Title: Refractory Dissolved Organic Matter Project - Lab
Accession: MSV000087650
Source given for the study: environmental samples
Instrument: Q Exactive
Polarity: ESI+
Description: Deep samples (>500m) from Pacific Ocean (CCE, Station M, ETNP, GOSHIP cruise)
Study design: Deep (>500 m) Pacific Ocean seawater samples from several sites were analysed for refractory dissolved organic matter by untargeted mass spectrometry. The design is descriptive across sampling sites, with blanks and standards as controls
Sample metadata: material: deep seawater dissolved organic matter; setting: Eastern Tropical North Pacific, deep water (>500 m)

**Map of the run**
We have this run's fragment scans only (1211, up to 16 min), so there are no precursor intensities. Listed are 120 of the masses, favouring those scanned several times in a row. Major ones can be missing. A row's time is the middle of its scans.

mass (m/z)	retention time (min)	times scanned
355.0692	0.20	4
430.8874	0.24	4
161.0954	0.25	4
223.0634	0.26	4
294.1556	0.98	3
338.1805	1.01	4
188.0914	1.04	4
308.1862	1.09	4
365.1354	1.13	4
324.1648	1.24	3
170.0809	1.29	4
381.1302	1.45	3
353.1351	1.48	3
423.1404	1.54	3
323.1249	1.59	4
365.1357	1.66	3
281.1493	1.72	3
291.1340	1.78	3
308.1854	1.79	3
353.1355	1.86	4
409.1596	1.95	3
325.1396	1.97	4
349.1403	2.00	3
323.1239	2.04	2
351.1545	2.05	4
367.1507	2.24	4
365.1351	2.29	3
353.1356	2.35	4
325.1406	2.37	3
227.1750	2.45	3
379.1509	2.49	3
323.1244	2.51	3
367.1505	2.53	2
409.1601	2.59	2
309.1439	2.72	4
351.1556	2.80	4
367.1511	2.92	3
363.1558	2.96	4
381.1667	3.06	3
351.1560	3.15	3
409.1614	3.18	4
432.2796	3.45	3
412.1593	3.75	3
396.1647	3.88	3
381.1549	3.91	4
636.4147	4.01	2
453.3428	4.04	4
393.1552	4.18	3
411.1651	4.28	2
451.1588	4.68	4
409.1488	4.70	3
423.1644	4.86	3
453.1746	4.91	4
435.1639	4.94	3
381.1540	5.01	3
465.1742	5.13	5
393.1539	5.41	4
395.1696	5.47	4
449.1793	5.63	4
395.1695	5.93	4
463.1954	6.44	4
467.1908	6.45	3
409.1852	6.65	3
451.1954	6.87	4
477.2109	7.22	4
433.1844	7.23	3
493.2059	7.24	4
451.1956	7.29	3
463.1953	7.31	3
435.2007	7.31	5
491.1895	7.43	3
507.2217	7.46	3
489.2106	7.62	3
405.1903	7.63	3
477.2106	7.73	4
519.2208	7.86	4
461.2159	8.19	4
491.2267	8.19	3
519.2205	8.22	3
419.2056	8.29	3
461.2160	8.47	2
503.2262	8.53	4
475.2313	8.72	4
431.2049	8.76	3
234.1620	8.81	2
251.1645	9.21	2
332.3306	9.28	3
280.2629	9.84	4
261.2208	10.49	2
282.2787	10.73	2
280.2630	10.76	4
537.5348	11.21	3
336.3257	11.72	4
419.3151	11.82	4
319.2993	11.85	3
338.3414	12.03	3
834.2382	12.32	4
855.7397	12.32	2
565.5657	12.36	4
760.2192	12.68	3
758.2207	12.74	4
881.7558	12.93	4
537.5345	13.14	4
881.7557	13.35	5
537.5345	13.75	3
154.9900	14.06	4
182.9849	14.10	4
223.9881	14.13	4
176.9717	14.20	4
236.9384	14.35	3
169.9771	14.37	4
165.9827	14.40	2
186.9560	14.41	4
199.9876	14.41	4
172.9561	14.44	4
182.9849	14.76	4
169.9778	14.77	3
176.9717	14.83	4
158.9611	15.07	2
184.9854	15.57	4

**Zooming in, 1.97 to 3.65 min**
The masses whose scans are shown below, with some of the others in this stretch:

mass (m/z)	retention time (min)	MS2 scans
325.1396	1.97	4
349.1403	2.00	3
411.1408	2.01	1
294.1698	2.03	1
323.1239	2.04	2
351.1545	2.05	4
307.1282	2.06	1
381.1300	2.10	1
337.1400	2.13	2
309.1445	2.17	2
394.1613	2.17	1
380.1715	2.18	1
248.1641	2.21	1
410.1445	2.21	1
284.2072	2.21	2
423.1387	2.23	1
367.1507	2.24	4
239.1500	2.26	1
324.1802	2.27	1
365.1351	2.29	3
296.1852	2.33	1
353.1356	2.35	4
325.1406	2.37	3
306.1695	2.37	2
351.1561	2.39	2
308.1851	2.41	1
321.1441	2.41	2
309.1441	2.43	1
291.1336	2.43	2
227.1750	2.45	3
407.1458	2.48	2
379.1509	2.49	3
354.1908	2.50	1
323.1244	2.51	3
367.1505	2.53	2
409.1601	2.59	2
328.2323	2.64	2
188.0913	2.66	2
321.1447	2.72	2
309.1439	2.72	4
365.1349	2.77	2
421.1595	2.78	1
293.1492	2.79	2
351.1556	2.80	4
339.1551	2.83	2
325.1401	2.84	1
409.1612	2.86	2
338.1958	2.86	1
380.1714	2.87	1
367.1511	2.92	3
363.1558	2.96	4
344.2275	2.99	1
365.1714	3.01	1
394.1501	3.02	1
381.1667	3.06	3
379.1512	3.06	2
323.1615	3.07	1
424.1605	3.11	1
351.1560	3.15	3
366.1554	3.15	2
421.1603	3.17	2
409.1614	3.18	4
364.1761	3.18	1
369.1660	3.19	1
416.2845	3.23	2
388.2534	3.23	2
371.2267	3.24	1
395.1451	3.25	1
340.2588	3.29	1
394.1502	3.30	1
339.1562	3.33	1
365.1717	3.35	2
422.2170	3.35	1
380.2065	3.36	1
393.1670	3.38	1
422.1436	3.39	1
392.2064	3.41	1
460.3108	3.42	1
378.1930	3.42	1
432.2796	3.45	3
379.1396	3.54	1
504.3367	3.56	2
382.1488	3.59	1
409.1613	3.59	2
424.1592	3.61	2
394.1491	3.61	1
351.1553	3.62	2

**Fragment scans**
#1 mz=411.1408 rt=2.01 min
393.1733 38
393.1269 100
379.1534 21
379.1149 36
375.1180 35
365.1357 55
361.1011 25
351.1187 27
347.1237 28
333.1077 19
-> Mass differences fit CH4O to 379.1149, 2 H2O to 375.1180, CH2O2 to 365.1357, CH2O2 + H2O to 347.1237. No confident formula. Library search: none.

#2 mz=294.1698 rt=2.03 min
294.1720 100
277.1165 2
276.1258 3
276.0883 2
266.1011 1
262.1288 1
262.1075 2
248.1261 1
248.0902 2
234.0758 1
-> Likely metal adduct ion. This scan alone may not settle the call.

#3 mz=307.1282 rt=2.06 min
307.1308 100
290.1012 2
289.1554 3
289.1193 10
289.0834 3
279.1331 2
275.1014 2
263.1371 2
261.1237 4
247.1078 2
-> Mass differences fit NH3 to 290.1012, CO to 279.1331, CH4O to 275.1014, CO2 to 263.1371. No confident formula. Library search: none.

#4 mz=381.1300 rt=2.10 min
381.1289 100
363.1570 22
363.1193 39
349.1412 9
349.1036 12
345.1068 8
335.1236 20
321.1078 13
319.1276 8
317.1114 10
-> Likely metal adduct ion.

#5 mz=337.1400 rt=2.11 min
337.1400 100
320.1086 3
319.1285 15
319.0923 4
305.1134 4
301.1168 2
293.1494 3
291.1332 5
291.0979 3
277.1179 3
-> Best ion formula, uncertain: C16H21N2O6+.
Fragment ions: 337.1400 precursor; 319.1285 C16H19N2O5+ (loss of H2O); 301.1168 C16H17N2O4+ (loss of 2 H2O); 293.1494 C15H21N2O4+ (loss of CO2); 291.1332 C15H19N2O4+ (loss of CH2O2); 277.1179 C14H17N2O4+ (loss of C2H4O2)

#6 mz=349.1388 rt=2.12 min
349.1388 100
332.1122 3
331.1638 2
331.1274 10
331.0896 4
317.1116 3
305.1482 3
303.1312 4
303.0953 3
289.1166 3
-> Best ion formula, uncertain: C17H21N2O6+. This spectrum alone may not be enough to confirm it.
Fragment ions: 349.1388 precursor; 332.1122 C17H18NO6+ (loss of NH3); 331.1274 C17H19N2O5+ (loss of H2O); 317.1116 C16H17N2O5+ (loss of CH4O); 305.1482 C16H21N2O4+ (loss of CO2); 289.1166 C15H17N2O4+ (loss of C2H4O2)

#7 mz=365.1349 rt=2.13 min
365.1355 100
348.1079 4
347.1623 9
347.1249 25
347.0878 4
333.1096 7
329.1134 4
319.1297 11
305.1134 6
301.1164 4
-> Best ion formula, uncertain: C20H22NaO5+. May be an in-source fragment.
Fragment ions: 365.1355 precursor; 347.1249 C20H20NaO4+ (loss of H2O); 319.1297 C19H20NaO3+ (loss of CH2O2); 305.1134 C18H18NaO3+ (loss of C2H4O2)

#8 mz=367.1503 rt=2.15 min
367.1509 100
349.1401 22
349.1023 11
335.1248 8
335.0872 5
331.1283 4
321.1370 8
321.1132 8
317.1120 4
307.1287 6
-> Mass differences fit H2O to 349.1401, 2 H2O to 331.1283, C2H4O2 to 307.1287. No confident formula. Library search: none.

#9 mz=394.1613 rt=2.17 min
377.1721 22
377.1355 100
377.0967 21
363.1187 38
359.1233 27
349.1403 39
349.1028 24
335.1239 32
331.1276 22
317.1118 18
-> Mass differences fit CH5N to 363.1187, H2O + NH3 to 359.1233, CH3NO to 349.1403, C2H7N to 349.1028. No confident formula. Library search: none.

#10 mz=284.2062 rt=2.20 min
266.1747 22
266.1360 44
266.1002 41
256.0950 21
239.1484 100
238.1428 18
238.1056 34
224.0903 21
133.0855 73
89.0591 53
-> The ion is C12H30NO6+. This scan alone may not settle the call.

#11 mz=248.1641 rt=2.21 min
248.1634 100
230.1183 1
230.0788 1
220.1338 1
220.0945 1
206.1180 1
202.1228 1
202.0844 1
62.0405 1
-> The ion is C15H22NO2+. Another ion of the same compound would help confirm this.

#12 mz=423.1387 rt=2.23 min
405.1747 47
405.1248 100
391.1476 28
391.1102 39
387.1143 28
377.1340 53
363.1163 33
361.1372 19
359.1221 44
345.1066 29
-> Mass differences fit C2H4O2 to 363.1163, CH2O2 + H2O to 359.1221. No confident formula. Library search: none.

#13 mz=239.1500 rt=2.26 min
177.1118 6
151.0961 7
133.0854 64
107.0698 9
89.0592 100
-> Low-mass fragments fit 151.0961 C6H15O4+, 133.0854 C6H13O3+, 107.0698 C4H11O3+, 89.0592 C4H9O2+. Commonly read as 133.0854 (polyethylene glycol unit), 89.0592 (polyethylene glycol unit), though other structures fit. No confident formula. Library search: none.

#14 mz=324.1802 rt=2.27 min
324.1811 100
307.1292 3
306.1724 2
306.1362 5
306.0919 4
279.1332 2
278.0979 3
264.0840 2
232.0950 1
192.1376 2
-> Best ion formula, uncertain: C17H26NO5+. This spectrum alone may not be enough to confirm it.

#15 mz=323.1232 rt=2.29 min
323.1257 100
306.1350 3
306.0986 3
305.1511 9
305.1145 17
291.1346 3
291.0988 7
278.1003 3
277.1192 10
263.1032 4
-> Mass differences fit CH3NO to 278.1003. No confident formula. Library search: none.

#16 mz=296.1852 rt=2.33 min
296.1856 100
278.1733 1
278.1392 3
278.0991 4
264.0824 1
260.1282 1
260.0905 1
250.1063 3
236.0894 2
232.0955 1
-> Best ion formula, uncertain: C16H26NO4+. Another ion of the same compound would help confirm this.

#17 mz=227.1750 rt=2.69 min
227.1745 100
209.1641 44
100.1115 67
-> The ion is C12H23N2O2+.
Fragment ions: 227.1745 precursor; 209.1641 C12H21N2O+ (loss of H2O); 100.1115 C6H14N+

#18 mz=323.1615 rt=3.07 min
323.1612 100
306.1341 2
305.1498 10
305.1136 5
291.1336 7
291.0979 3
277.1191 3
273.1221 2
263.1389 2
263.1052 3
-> Mass differences fit H2O to 305.1498, CH4O to 291.1336, C2H6O to 277.1191, C2H4O2 to 263.1389. No confident formula. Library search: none.

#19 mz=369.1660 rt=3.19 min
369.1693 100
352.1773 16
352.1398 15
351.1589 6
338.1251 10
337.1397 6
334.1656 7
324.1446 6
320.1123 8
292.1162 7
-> Mass differences fit NH3 to 352.1398, CH4O to 337.1397, CH3NO to 324.1446. No confident formula. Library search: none.

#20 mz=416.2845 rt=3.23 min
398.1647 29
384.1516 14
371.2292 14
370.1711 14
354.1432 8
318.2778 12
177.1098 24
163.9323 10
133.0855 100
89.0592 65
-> Best ion formula, uncertain: C18H42NO9+.
Fragment ions: 133.0855 C6H13O3+; 89.0592 C4H9O2+

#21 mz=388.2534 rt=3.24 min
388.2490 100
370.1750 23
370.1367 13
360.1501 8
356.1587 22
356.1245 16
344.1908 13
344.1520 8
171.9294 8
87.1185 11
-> Best ion formula, uncertain: C16H38NO9+. This scan alone may not settle the call.

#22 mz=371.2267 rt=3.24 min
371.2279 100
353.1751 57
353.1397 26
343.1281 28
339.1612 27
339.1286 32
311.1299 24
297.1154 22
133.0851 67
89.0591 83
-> Best ion formula, uncertain: C16H35O9+.

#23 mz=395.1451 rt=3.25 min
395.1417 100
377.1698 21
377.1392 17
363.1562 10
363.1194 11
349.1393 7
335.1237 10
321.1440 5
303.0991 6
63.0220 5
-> Best ion formula, uncertain: C21H24NaO6+. This scan alone may not settle the call.

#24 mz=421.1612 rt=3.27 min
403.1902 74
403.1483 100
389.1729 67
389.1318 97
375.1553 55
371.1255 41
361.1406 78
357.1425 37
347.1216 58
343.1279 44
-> Mass differences fit CH2O2 to 375.1553, C2H4O2 to 361.1406. No confident formula. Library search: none.

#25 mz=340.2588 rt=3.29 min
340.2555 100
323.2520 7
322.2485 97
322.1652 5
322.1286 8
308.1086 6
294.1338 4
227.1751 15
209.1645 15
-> Mass differences fit H2O to 322.2485. Ranked ion formulas (unconfirmed): C18H34N3O3+ 0.88. The first would be C18H33N3O3 as [M+H]+. Under C18H34N3O3+: peaks explained: 322.2485 C18H32N3O2+, 227.1751 C12H23N2O2+, 209.1645 C12H21N2O+. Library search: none.

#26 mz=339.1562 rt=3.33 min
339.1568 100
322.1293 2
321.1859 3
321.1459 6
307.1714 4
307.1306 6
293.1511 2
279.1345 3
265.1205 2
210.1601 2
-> Mass differences fit H2O to 321.1459, CH4O to 307.1306, CH2O2 to 293.1511, C2H4O2 to 279.1345. No confident formula. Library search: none.

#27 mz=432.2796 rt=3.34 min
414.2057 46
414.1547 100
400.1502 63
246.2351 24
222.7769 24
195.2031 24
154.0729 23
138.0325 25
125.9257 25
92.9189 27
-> The ion is C18H42NO10+. This scan alone may not settle the call.

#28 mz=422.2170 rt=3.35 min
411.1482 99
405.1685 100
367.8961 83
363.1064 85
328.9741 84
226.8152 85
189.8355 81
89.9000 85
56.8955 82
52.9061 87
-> The ion is C22H32NO7+. This scan alone may not settle the call. Much of the strong signal is not assigned to this ion.

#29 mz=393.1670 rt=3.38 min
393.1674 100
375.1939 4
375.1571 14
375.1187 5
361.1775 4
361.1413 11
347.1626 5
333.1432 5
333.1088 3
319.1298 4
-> Best ion formula, uncertain: C22H26NaO5+. This scan alone may not settle the call.

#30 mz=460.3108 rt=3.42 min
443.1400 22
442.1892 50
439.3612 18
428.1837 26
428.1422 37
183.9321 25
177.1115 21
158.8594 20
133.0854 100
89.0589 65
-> Best ion formula, uncertain: C20H46NO10+. This scan alone may not settle the call.

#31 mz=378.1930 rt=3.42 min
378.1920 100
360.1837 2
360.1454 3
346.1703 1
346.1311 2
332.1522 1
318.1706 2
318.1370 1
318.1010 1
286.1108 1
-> Mass differences fit C2H4O2 to 318.1706. No confident formula. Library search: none.

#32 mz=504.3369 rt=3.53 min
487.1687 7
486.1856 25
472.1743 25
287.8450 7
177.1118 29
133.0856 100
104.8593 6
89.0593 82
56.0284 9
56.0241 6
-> Ion C22H50NO11+, likely [M+NH4]+ of C22H46O11; structure open. This scan alone may not settle the call.
Chance of each structure for C22H46O11 [M+NH4]+: 0.07 CCOCCOCCOCCOCCOCCOCCOCCOCCOCCOCCO; 0.05 OCCOCCOCCOCCOCCCCOCCOCCOCCOCCOCCO; 0.88 something else
Fragment ions: 177.1118 C8H17O4+; 133.0856 C6H13O3+; 89.0593 C4H9O2+

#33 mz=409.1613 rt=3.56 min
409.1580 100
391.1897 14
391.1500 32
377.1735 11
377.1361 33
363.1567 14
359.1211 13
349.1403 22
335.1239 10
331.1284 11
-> Best ion formula, uncertain: C22H26NaO6+.

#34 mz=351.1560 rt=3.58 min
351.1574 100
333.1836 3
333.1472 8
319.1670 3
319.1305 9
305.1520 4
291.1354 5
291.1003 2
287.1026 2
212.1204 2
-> Likely metal adduct ion.

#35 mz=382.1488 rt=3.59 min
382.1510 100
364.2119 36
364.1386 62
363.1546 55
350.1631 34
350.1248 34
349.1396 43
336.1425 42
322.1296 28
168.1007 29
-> Mass differences fit H2O to 364.1386, CH2O2 to 336.1425. No confident formula. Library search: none.

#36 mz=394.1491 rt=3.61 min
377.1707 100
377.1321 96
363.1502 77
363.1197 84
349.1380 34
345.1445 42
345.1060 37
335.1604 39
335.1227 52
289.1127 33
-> Best ion formula, uncertain: C19H24NO8+. Another ion of the same compound would help confirm this. Much of the strong signal is not assigned to this ion.

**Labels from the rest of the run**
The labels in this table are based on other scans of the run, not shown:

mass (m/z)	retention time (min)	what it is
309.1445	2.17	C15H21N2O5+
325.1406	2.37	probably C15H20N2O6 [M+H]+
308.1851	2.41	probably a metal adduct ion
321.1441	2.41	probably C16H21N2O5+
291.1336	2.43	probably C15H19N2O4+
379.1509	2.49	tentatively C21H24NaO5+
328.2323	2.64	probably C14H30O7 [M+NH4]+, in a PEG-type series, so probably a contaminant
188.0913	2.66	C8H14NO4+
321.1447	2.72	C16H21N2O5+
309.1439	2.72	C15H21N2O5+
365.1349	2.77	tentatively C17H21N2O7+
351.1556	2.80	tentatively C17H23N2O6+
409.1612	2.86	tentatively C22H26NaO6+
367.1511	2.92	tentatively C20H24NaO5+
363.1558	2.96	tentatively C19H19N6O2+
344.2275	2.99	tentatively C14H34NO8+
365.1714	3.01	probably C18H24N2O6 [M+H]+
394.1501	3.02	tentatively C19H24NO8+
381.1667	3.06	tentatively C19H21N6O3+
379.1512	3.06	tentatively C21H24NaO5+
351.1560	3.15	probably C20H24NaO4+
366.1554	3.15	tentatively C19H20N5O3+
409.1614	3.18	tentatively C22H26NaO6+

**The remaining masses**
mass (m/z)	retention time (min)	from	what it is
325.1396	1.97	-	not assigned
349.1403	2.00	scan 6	tentatively C17H21N2O6+
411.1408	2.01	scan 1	not assigned
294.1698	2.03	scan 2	probably a metal adduct ion
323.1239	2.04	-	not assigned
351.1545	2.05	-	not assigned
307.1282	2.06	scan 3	not assigned
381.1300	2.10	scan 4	probably a metal adduct ion
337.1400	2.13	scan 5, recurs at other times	tentatively C16H21N2O6+ (perhaps background, or a peak's tail)
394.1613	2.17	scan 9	not assigned
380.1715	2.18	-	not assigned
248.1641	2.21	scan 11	probably C15H22NO2+
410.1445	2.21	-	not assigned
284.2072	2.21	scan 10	probably C12H30NO6+, in a PEG-type series, so probably a contaminant
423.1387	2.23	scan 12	not assigned
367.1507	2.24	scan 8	not assigned
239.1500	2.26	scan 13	not assigned
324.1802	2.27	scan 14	tentatively C17H26NO5+
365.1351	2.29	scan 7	tentatively C20H22NaO5+
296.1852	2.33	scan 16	tentatively C16H26NO4+
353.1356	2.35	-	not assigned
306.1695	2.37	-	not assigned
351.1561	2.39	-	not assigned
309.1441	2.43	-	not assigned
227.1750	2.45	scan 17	C12H23N2O2+
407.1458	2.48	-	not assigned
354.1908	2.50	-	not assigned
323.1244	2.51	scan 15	not assigned
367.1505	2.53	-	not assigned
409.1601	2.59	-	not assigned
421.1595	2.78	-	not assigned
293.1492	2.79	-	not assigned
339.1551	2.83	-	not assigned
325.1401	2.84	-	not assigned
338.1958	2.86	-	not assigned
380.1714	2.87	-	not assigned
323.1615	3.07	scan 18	not assigned
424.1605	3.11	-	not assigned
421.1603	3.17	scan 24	not assigned
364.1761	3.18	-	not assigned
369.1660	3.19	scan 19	not assigned
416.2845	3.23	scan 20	tentatively C18H42NO9+, in a PEG-type series, so probably a contaminant
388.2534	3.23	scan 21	tentatively C16H38NO9+
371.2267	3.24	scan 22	tentatively C16H35O9+
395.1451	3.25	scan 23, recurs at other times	tentatively C21H24NaO6+ (perhaps background, or a peak's tail)
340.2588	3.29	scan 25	not assigned
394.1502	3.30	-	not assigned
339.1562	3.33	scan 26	not assigned
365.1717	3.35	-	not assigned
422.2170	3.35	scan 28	probably C22H32NO7+ (the spectrum may be mixed)
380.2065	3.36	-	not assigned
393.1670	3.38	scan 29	tentatively C22H26NaO5+
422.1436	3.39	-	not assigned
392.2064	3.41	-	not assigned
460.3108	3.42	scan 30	tentatively C20H46NO10+, in a PEG-type series, so probably a contaminant
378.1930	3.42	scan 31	not assigned
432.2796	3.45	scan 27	probably C18H42NO10+
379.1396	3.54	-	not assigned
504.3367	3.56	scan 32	probably C22H46O11 [M+NH4]+, in a PEG-type series, so probably a contaminant
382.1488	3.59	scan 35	not assigned
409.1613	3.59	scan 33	tentatively C22H26NaO6+
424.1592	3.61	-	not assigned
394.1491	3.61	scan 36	tentatively C19H24NO8+ (the spectrum may be mixed)
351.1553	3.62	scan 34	probably a metal adduct ion